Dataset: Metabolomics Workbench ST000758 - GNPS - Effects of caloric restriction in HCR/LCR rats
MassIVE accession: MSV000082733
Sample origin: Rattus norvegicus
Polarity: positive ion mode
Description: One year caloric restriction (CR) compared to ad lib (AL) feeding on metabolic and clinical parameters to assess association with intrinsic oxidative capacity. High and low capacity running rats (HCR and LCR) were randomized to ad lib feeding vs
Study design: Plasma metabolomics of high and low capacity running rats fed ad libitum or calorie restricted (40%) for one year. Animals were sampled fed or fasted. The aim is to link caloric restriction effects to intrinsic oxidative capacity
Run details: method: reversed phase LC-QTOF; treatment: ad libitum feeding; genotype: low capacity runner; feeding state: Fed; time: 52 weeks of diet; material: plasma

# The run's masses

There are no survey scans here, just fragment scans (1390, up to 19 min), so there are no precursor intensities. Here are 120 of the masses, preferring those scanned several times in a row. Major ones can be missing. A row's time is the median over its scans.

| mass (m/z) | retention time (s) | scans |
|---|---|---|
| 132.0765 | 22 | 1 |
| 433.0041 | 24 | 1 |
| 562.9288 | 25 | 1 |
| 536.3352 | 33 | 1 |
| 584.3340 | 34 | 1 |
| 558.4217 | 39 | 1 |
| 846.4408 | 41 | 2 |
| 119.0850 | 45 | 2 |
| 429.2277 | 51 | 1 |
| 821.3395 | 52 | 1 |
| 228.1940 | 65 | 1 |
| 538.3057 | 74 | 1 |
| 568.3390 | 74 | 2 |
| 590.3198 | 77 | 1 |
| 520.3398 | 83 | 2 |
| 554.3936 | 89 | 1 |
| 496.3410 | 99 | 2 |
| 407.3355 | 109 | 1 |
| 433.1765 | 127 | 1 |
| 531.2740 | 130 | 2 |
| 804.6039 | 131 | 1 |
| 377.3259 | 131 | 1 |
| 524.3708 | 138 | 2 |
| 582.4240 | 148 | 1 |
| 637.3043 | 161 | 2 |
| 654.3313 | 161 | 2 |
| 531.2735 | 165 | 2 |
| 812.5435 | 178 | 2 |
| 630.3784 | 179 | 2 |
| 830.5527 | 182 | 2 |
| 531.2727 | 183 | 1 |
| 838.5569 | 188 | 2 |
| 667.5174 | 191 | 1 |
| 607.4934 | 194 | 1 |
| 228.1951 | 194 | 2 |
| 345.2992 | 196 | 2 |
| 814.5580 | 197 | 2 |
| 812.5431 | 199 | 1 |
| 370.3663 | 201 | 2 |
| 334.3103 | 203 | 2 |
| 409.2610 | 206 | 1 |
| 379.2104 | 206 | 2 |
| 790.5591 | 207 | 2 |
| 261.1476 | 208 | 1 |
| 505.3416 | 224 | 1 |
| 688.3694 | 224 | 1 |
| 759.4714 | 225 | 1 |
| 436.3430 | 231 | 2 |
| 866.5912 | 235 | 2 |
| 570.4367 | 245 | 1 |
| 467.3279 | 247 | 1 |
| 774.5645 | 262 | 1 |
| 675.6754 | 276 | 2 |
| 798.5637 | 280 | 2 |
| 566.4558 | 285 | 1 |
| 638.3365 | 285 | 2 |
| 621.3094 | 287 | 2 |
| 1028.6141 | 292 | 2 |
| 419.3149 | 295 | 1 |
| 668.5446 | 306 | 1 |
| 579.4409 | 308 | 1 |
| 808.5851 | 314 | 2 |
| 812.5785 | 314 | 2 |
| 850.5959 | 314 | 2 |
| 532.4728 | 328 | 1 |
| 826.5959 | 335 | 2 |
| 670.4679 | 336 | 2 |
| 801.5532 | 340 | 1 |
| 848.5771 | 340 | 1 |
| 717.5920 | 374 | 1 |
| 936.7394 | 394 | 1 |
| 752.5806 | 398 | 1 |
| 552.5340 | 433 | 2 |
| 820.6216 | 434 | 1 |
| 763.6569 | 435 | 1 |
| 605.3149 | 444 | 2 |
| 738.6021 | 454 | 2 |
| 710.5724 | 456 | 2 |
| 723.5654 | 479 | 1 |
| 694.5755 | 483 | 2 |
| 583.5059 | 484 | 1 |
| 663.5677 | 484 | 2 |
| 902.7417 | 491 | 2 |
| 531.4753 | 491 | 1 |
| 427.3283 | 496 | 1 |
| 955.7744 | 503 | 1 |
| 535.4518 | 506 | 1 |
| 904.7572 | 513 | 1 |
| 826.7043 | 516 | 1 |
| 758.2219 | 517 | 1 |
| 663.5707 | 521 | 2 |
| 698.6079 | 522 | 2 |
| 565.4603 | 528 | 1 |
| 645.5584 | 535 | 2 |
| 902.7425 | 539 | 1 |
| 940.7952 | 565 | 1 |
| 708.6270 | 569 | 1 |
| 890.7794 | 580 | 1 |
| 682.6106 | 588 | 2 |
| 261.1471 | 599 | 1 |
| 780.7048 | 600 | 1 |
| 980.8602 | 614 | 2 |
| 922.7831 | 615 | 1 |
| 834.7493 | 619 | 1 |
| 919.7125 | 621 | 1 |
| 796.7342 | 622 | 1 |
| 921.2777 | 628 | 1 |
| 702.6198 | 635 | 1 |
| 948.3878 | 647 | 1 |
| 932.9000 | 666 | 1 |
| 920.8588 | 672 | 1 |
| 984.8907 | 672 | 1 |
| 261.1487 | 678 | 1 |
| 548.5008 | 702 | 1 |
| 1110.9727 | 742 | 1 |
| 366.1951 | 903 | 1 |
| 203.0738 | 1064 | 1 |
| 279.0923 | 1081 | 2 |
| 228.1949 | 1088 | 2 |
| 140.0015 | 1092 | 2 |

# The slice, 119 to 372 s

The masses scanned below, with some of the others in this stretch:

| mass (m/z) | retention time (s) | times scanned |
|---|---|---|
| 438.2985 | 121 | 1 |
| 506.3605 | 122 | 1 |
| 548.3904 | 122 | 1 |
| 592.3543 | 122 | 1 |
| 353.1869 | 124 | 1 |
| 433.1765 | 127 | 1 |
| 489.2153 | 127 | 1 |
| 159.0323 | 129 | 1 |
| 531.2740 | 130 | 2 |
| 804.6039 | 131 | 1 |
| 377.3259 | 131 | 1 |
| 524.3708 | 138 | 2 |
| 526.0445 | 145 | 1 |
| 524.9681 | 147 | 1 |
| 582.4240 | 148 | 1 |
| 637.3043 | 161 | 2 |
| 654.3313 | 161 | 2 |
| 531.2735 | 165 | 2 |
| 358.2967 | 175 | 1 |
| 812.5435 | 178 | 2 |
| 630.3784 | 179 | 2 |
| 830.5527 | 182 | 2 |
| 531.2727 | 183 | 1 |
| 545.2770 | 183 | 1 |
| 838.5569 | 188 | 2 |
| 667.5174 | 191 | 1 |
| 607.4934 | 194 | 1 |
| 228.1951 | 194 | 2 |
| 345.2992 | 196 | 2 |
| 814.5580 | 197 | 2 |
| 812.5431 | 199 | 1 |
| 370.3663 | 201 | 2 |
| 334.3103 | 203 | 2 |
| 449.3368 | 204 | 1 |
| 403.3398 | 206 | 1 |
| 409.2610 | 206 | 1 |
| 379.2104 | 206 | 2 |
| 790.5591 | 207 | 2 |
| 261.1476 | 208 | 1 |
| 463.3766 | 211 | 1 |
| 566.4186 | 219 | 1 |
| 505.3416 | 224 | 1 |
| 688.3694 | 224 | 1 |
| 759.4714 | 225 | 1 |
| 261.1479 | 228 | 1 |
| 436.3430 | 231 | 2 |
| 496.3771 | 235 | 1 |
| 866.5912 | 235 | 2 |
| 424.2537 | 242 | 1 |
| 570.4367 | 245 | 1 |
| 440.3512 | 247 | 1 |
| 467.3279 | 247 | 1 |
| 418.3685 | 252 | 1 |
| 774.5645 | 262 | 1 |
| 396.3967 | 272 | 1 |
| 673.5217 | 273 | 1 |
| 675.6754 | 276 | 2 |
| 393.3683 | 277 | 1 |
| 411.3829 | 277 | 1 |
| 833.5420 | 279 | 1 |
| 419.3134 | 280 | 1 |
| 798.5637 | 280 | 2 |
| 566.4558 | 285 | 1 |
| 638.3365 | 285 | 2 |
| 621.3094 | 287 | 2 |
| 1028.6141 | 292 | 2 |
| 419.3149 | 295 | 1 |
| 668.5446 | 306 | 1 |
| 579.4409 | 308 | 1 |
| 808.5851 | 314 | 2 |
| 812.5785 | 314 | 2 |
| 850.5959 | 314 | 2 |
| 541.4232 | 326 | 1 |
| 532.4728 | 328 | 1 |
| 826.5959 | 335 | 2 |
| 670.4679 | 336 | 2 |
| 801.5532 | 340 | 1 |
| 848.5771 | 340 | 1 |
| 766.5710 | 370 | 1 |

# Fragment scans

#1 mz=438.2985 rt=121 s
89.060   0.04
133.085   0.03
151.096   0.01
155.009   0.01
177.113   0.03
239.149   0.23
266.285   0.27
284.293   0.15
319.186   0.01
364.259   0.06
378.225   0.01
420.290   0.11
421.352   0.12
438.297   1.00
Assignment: Ion formula probably C21H45NO6P+.

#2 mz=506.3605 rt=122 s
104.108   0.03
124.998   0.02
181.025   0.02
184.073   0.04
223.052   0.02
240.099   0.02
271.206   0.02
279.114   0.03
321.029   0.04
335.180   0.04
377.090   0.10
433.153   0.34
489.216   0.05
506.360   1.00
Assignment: Ion formula probably C26H53NO6P+.

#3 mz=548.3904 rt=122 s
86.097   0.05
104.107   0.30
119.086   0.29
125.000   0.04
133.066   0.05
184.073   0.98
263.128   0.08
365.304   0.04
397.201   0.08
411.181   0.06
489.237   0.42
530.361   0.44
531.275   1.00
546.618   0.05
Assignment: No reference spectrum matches. No formula scored well. By mass alone: 119.086 C9H11+, 104.107 C5H14NO+.

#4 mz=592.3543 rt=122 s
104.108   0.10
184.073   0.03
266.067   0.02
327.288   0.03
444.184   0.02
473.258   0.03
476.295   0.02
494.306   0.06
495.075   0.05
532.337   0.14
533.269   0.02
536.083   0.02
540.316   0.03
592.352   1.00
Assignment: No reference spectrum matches. No formula scored well. Neutral losses: C2H4O2 to 532.337. By mass alone: 104.108 C5H14NO+.

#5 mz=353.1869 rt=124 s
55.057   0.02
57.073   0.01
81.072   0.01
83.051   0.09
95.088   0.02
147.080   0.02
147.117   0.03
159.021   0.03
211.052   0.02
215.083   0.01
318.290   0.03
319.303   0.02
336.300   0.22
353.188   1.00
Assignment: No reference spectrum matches. No formula scored well. By mass alone: 147.117 C11H15+.

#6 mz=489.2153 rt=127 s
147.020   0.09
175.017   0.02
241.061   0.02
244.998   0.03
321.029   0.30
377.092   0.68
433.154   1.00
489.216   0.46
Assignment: Ion formula probably C23H39O7P2+. Another ion of the same compound would help confirm this.
Peak formulas, by exact mass:
- 489.216 = C23H39O7P2+ (precursor)
- 433.154 = C19H31O7P2+ (loss of C4H8)
- 377.092 = C15H23O7P2+ (loss of C8H16)
- 321.029 = C11H15O7P2+ (loss of C12H24)
- 147.020 = C5H8O3P+

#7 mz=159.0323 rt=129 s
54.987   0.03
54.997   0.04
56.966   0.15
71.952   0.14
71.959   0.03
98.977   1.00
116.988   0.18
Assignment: Reads as inorganic or metal-containing ion.

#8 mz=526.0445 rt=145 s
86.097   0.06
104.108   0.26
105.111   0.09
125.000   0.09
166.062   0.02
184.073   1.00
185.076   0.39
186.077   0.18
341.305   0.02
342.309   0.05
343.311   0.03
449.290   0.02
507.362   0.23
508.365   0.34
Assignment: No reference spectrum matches. No formula scored well. By mass alone: 104.108 C5H14NO+, 86.097 C5H12N+.

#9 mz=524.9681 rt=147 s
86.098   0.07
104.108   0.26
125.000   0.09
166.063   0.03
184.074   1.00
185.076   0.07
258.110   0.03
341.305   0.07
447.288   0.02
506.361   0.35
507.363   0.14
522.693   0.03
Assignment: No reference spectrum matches. No formula scored well. By mass alone: 104.108 C5H14NO+, 86.098 C5H12N+.

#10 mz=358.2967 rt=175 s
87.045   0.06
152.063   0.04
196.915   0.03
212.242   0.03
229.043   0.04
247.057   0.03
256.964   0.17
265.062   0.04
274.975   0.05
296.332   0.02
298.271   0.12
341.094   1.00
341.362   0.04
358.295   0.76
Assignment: Ion formula probably C20H40NO4+. This spectrum alone may not be enough to confirm it. Some main peaks are unassigned, so the spectrum may be mixed.

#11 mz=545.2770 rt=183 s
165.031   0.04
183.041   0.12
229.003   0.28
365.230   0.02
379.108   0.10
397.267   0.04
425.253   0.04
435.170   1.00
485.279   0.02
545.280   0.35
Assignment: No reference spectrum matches. Formula candidates: C27H47O7P2+, score 0.10.

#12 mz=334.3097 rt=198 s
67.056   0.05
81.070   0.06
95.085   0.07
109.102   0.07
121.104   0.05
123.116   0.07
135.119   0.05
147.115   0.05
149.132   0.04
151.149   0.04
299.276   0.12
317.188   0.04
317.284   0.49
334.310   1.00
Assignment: Ion formula C22H40NO+; adduct and structure open.
Peak formulas, by exact mass:
- 334.310 = C22H40NO+ (precursor)
- 317.284 = C22H37O+ (loss of NH3)
- 299.276 = C22H35+ (loss of H2O + NH3)
- 151.149 = C11H19+ (loss of C11H21NO)
- 149.132 = C11H17+ (loss of C11H23NO)
- 123.116 = C9H15+
- 109.102 = C8H13+
- 95.085 = C7H11+
- 81.070 = C6H9+
- 67.056 = C5H7+

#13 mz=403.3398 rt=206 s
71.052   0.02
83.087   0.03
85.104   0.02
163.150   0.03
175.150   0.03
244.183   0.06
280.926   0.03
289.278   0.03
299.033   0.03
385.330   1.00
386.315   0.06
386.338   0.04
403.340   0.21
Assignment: C23H47O5+; most likely C23H46O5 as [M+H]+. No structure assigned.
Possible structures for C23H46O5 [M+H]+ (probability):
- [3-hydroxy-2,2-bis(hydroxymethyl)propyl] octadecanoate, CCCCCCCCCCCCCCCCCC(=O)OCC(CO)(CO)CO 0.14
- [2-hydroxy-3-(2-hydroxyethoxy)propyl] octadecanoate, CCCCCCCCCCCCCCCCCC(=O)OCC(O)COCCO 0.07
- other 0.79
Peak formulas, by exact mass:
- 403.340 = C23H47O5+ (precursor)
- 385.330 = C23H45O4+ (loss of H2O)

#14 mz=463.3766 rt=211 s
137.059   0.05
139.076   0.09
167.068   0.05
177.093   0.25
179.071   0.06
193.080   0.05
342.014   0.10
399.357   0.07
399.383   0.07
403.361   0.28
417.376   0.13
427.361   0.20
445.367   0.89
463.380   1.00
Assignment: C29H51O4+; most likely C29H50O4 as [M+H]+. No structure assigned.
Possible structures for C29H50O4 [M+H]+ (probability):
- CC1=C(C)C(=O)C2(CCC(C)(O)CCCC(C)CCCC(C)CCCC(C)C)OC2(C)C1=O 0.12
- Alpha-Tocospiro A, CC(=O)C1(O)C(C)=C(C)C(=O)C12CCC(C)(CCCC(C)CCCC(C)CCCC(C)C)O2 0.11
- CC1=C(CCC(C)(O)CCCC(C)CCCC(C)CCCC(C)C)C(=O)C2(C)OC2(C)C1=O 0.11
- CC(=O)C12OC(C)(CCCC(C)CCCC(C)CCCC(C)C)CCC1(O)C(=O)C(C)=C2C 0.05
- CC1=C2CCC(C)(CCCC(C)CCCC(C)CCCC(C)C)OC23OC3(C)C(C)(O)C1=O 0.03
- other 0.58
Peak formulas, by exact mass:
- 463.380 = C29H51O4+ (precursor)
- 445.367 = C29H49O3+ (loss of H2O)
- 427.361 = C29H47O2+ (loss of 2 H2O)
- 417.376 = C28H49O2+ (loss of CH2O2)
- 403.361 = C27H47O2+ (loss of C2H4O2)
- 179.071 = C10H11O3+
- 177.093 = C11H13O2+
- 139.076 = C8H11O2+
- 137.059 = C8H9O2+

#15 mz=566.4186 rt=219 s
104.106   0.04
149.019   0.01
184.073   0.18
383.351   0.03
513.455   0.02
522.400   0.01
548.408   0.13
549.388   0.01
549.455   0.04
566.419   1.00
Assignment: Fragments are those of a lysophosphatidylcholine. Mass fits LPC 21:0, C29H60NO7P, as [M+H]+.
Peak formulas, by exact mass:
- 566.419 = C29H61NO7P+ (precursor)
- 549.388 = C29H58O7P+ (loss of NH3)
- 548.408 = C29H59NO6P+ (loss of H2O)
- 383.351 = C24H47O3+ (loss of C5H14NO4P)
- 184.073 = C5H15NO4P+
- 104.106 = C5H14NO+

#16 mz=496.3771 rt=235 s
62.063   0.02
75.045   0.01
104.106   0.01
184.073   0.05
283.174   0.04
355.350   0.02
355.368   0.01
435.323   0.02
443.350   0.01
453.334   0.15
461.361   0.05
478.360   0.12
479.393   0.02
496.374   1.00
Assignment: Ion formula C25H55NO6P+; adduct and structure open. Likely class: Glycerophospholipids.
Peak formulas, by exact mass:
- 496.374 = C25H55NO6P+ (precursor)
- 453.334 = C23H50O6P+ (loss of C2H5N)
- 435.323 = C23H48O5P+ (loss of C2H7NO)
- 184.073 = C5H15NO4P+
- 104.106 = C5H14NO+
- 75.045 = C3H7O2+

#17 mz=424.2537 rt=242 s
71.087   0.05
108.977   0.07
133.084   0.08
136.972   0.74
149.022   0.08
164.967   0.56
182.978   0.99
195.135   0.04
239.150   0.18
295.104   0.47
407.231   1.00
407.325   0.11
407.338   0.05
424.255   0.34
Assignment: C20H42NO4S2+; most likely C20H38O4S2 as [M+NH4]+. No structure assigned.
Possible structures for C20H38O4S2 [M+NH4]+ (probability):
- CCCCC(CC)COC(=O)CSSCC(=O)OCC(CC)CCCC 0.29
- CC(C)CCCCCOC(=O)CSSCC(=O)OCCCCCC(C)C 0.14
- octyl 2-[(2-octoxy-2-oxoethyl)disulfanyl]acetate, CCCCCCCCOC(=O)CSSCC(=O)OCCCCCCCC 0.07
- CCCCC(C)CCOC(=O)CSSCC(=O)OCCC(C)CCCC 0.04
- CC(C)CCC(C)COC(=O)CSSCC(=O)OCC(C)CCC(C)C 0.03
- other 0.43
Peak formulas, by exact mass:
- 424.255 = C20H42NO4S2+ (precursor)
- 407.231 = C20H39O4S2+ (loss of NH3)
- 295.104 = C12H23O4S2+ (loss of C8H19N)
- 182.978 = C4H7O4S2+
- 164.967 = C4H5O3S2+
- 136.972 = C3H5O2S2+
- 108.977 = C2H5OS2+

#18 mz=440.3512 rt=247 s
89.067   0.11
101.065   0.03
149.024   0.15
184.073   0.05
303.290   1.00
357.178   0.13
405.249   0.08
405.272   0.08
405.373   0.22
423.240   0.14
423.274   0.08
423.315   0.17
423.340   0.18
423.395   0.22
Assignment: Ion formula probably C27H47NNaO2+. Another ion of the same compound would help confirm this.

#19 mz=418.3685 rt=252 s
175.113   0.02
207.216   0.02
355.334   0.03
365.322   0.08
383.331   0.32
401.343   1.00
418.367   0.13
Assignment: Ion formula C27H48NO2+; adduct and structure open.
Peak formulas, by exact mass:
- 418.367 = C27H48NO2+ (precursor)
- 401.343 = C27H45O2+ (loss of NH3)
- 383.331 = C27H43O+ (loss of H2O + NH3)
- 365.322 = C27H41+ (loss of 2 H2O + NH3)

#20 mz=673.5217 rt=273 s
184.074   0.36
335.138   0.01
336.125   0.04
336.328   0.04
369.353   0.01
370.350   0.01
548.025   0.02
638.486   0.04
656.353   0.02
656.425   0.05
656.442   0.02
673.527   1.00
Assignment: Tentatively the lipid SM 32:2;O2 (C37H73N2O6P, [M+H]+). This scan alone may not settle the call.
Peak formulas, by exact mass:
- 673.527 = C37H74N2O6P+ (precursor)
- 336.328 = C22H42NO+
- 184.074 = C5H15NO4P+

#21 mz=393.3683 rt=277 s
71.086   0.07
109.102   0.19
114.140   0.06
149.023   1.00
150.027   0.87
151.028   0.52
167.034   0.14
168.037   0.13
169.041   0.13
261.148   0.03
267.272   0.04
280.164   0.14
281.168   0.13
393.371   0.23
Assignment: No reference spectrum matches. No formula scored well. By mass alone: 109.102 C8H13+, 71.086 C5H11+.

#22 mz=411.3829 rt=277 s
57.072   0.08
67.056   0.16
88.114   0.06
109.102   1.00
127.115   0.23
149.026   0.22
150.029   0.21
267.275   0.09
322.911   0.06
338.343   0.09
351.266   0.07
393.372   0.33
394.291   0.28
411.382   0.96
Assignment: Ion formula probably C26H51O3+. This scan alone may not settle the call.
Possible structures for C26H50O3 [M+H]+ (probability):
- 6-(oxiran-2-yl)hexyl octadecanoate, CCCCCCCCCCCCCCCCCC(=O)OCCCCCCC1CO1 0.07
- 5-(6-oxotridecan-5-yloxy)tridecan-6-one, CCCCCCCC(=O)C(CCCC)OC(CCCC)C(=O)CCCCCCC 0.03
- other 0.90
Peak formulas, by exact mass:
- 411.382 = C26H51O3+ (precursor)
- 393.372 = C26H49O2+ (loss of H2O)
- 109.102 = C8H13+

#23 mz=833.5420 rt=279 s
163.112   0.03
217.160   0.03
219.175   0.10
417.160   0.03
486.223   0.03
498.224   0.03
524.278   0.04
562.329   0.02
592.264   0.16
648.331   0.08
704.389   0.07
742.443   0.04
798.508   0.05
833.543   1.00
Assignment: Ion formula probably C44H79N2NaO9P+. Another ion of the same compound would help confirm this.
Peak formulas, by exact mass:
- 833.543 = C44H79N2NaO9P+ (precursor)
- 704.389 = C36H60NNaO9P+ (loss of C8H19N)
- 648.331 = C32H52NNaO9P+ (loss of C12H27N)
- 592.264 = C28H44NNaO9P+
- 219.175 = C15H23O+
- 217.160 = C15H21O+
- 163.112 = C11H15O+

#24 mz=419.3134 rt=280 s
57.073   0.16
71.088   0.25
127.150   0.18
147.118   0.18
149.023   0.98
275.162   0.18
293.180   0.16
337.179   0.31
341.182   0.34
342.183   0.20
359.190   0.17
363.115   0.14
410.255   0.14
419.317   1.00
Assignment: Ion formula C26H43O4+; adduct and structure open.

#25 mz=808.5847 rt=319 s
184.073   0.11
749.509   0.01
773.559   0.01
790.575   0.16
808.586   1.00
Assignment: C46H83NO8P+; most likely C46H82NO8P as [M+H]+. No structure assigned.
Peak formulas, by exact mass:
- 808.586 = C46H83NO8P+ (precursor)
- 790.575 = C46H81NO7P+ (loss of H2O)
- 184.073 = C5H15NO4P+

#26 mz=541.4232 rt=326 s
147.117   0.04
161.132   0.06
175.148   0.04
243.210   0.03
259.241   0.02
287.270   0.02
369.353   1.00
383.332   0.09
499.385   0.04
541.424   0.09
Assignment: Ion formula C35H57O4+; adduct and structure open. Likely class: Steroids and steroid derivatives.
Peak formulas, by exact mass:
- 541.424 = C35H57O4+ (precursor)
- 383.332 = C27H43O+ (loss of C8H14O3)
- 369.353 = C27H45+ (loss of C8H12O4)
- 175.148 = C13H19+
- 161.132 = C12H17+

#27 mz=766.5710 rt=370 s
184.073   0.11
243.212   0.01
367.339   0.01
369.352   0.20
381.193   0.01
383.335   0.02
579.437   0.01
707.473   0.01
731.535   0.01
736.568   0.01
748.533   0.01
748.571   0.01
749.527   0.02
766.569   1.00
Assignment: ether phosphatidylcholine; PC O-36:5; C44H80NO7P; [M+H]+.
Peak formulas, by exact mass:
- 766.569 = C44H81NO7P+ (precursor)
- 748.571 = C44H79NO6P+ (loss of H2O)
- 736.568 = C43H79NO6P+ (loss of CH2O)
- 731.535 = C44H76O6P+ (loss of H2O + NH3)
- 579.437 = C31H64O7P+ (loss of C13H17N)
- 383.335 = C27H43O+
- 369.352 = C27H45+
- 367.339 = C27H43+
- 243.212 = C18H27+
- 184.073 = C5H15NO4P+

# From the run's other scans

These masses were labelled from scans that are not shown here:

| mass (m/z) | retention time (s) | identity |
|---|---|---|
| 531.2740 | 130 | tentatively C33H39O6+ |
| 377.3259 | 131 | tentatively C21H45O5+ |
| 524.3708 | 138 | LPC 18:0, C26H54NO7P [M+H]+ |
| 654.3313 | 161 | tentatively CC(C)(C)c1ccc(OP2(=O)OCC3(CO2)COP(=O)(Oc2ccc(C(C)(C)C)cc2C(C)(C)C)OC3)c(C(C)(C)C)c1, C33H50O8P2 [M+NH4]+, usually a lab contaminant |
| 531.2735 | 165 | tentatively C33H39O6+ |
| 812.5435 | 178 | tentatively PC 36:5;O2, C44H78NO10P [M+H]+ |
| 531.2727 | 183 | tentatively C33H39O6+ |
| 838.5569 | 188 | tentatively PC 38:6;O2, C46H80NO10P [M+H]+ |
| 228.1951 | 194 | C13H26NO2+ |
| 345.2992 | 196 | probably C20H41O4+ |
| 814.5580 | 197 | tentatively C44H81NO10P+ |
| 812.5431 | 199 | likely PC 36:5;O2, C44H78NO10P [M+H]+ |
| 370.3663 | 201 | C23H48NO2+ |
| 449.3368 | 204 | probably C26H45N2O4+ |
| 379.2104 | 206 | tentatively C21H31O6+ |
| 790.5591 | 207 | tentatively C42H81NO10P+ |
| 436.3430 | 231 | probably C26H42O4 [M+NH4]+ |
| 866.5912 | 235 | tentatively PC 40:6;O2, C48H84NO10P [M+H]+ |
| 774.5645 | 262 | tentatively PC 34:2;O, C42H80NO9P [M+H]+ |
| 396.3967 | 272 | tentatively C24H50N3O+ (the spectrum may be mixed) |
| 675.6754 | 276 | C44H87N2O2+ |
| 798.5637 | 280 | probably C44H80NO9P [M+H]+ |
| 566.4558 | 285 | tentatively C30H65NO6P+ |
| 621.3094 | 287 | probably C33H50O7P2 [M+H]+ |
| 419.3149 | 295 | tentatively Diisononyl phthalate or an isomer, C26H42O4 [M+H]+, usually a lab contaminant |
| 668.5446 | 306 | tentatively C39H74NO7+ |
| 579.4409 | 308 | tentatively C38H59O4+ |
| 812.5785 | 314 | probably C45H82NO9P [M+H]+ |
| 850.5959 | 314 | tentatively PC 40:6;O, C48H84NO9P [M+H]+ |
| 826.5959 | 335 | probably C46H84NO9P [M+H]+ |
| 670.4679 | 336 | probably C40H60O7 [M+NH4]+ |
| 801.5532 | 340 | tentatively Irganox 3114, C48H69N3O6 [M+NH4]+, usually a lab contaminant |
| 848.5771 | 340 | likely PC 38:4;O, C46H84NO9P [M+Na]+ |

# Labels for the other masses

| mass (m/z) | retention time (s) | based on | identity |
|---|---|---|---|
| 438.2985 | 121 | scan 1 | tentatively C21H45NO6P+ |
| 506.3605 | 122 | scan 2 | tentatively C26H53NO6P+ |
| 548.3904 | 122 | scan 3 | unknown |
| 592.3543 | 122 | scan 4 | unknown |
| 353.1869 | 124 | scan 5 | unknown |
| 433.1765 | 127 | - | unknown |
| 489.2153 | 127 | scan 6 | tentatively C23H39O7P2+ |
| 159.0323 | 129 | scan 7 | probably an inorganic or metal-containing ion |
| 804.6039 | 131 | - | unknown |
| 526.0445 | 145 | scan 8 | unknown |
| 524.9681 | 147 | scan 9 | unknown |
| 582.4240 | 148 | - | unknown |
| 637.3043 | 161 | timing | probably [M+H]+ of the molecule that gives 654.3313 (C33H50O8P2), usually a lab contaminant |
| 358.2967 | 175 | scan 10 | tentatively C20H40NO4+ (the spectrum may be mixed) |
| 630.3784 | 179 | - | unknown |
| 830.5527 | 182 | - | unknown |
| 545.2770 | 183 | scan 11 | unknown |
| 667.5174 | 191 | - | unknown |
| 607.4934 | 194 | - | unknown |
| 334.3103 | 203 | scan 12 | C22H40NO+ |
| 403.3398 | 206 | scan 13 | probably C23H46O5 [M+H]+ |
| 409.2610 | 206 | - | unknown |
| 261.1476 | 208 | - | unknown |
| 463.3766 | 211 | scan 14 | probably C29H50O4 [M+H]+ |
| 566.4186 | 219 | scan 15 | LPC 21:0, C29H60NO7P [M+H]+ |
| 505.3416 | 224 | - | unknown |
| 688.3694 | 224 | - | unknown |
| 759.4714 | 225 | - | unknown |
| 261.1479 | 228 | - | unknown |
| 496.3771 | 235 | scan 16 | C25H55NO6P+ |
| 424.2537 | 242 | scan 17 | probably C20H38O4S2 [M+NH4]+ |
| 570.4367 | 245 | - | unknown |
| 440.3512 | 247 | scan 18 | tentatively C27H47NNaO2+ |
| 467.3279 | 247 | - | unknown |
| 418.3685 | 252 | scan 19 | C27H48NO2+ |
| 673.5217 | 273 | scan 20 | tentatively SM 32:2;O2, C37H73N2O6P [M+H]+ |
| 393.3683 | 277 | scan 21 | unknown |
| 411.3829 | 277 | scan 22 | tentatively C26H51O3+ |
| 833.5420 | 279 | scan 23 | tentatively C44H79N2NaO9P+ |
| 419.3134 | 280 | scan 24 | probably C26H43O4+ |
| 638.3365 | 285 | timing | probably [M+NH4]+ of the molecule that gives 621.3094 (C33H50O7P2) |
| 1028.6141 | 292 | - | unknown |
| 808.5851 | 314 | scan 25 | probably C46H82NO8P [M+H]+ |
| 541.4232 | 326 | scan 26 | C35H57O4+ |
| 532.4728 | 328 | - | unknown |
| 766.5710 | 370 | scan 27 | PC O-36:5, C44H80NO7P [M+H]+ |

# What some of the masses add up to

- At 161 s, 2 masses probably come from one molecule, tentatively CC(C)(C)c1ccc(OP2(=O)OCC3(CO2)COP(=O)(Oc2ccc(C(C)(C)C)cc2C(C)(C)C)OC3)c(C(C)(C)C)c1 (C33H50O8P2), usually a lab contaminant: 654.3313 [M+NH4]+ and 637.3043 [M+H]+.
- At 287 s, 2 masses probably come from one molecule, C33H50O7P2: 621.3094 [M+H]+ and 638.3365 [M+NH4]+.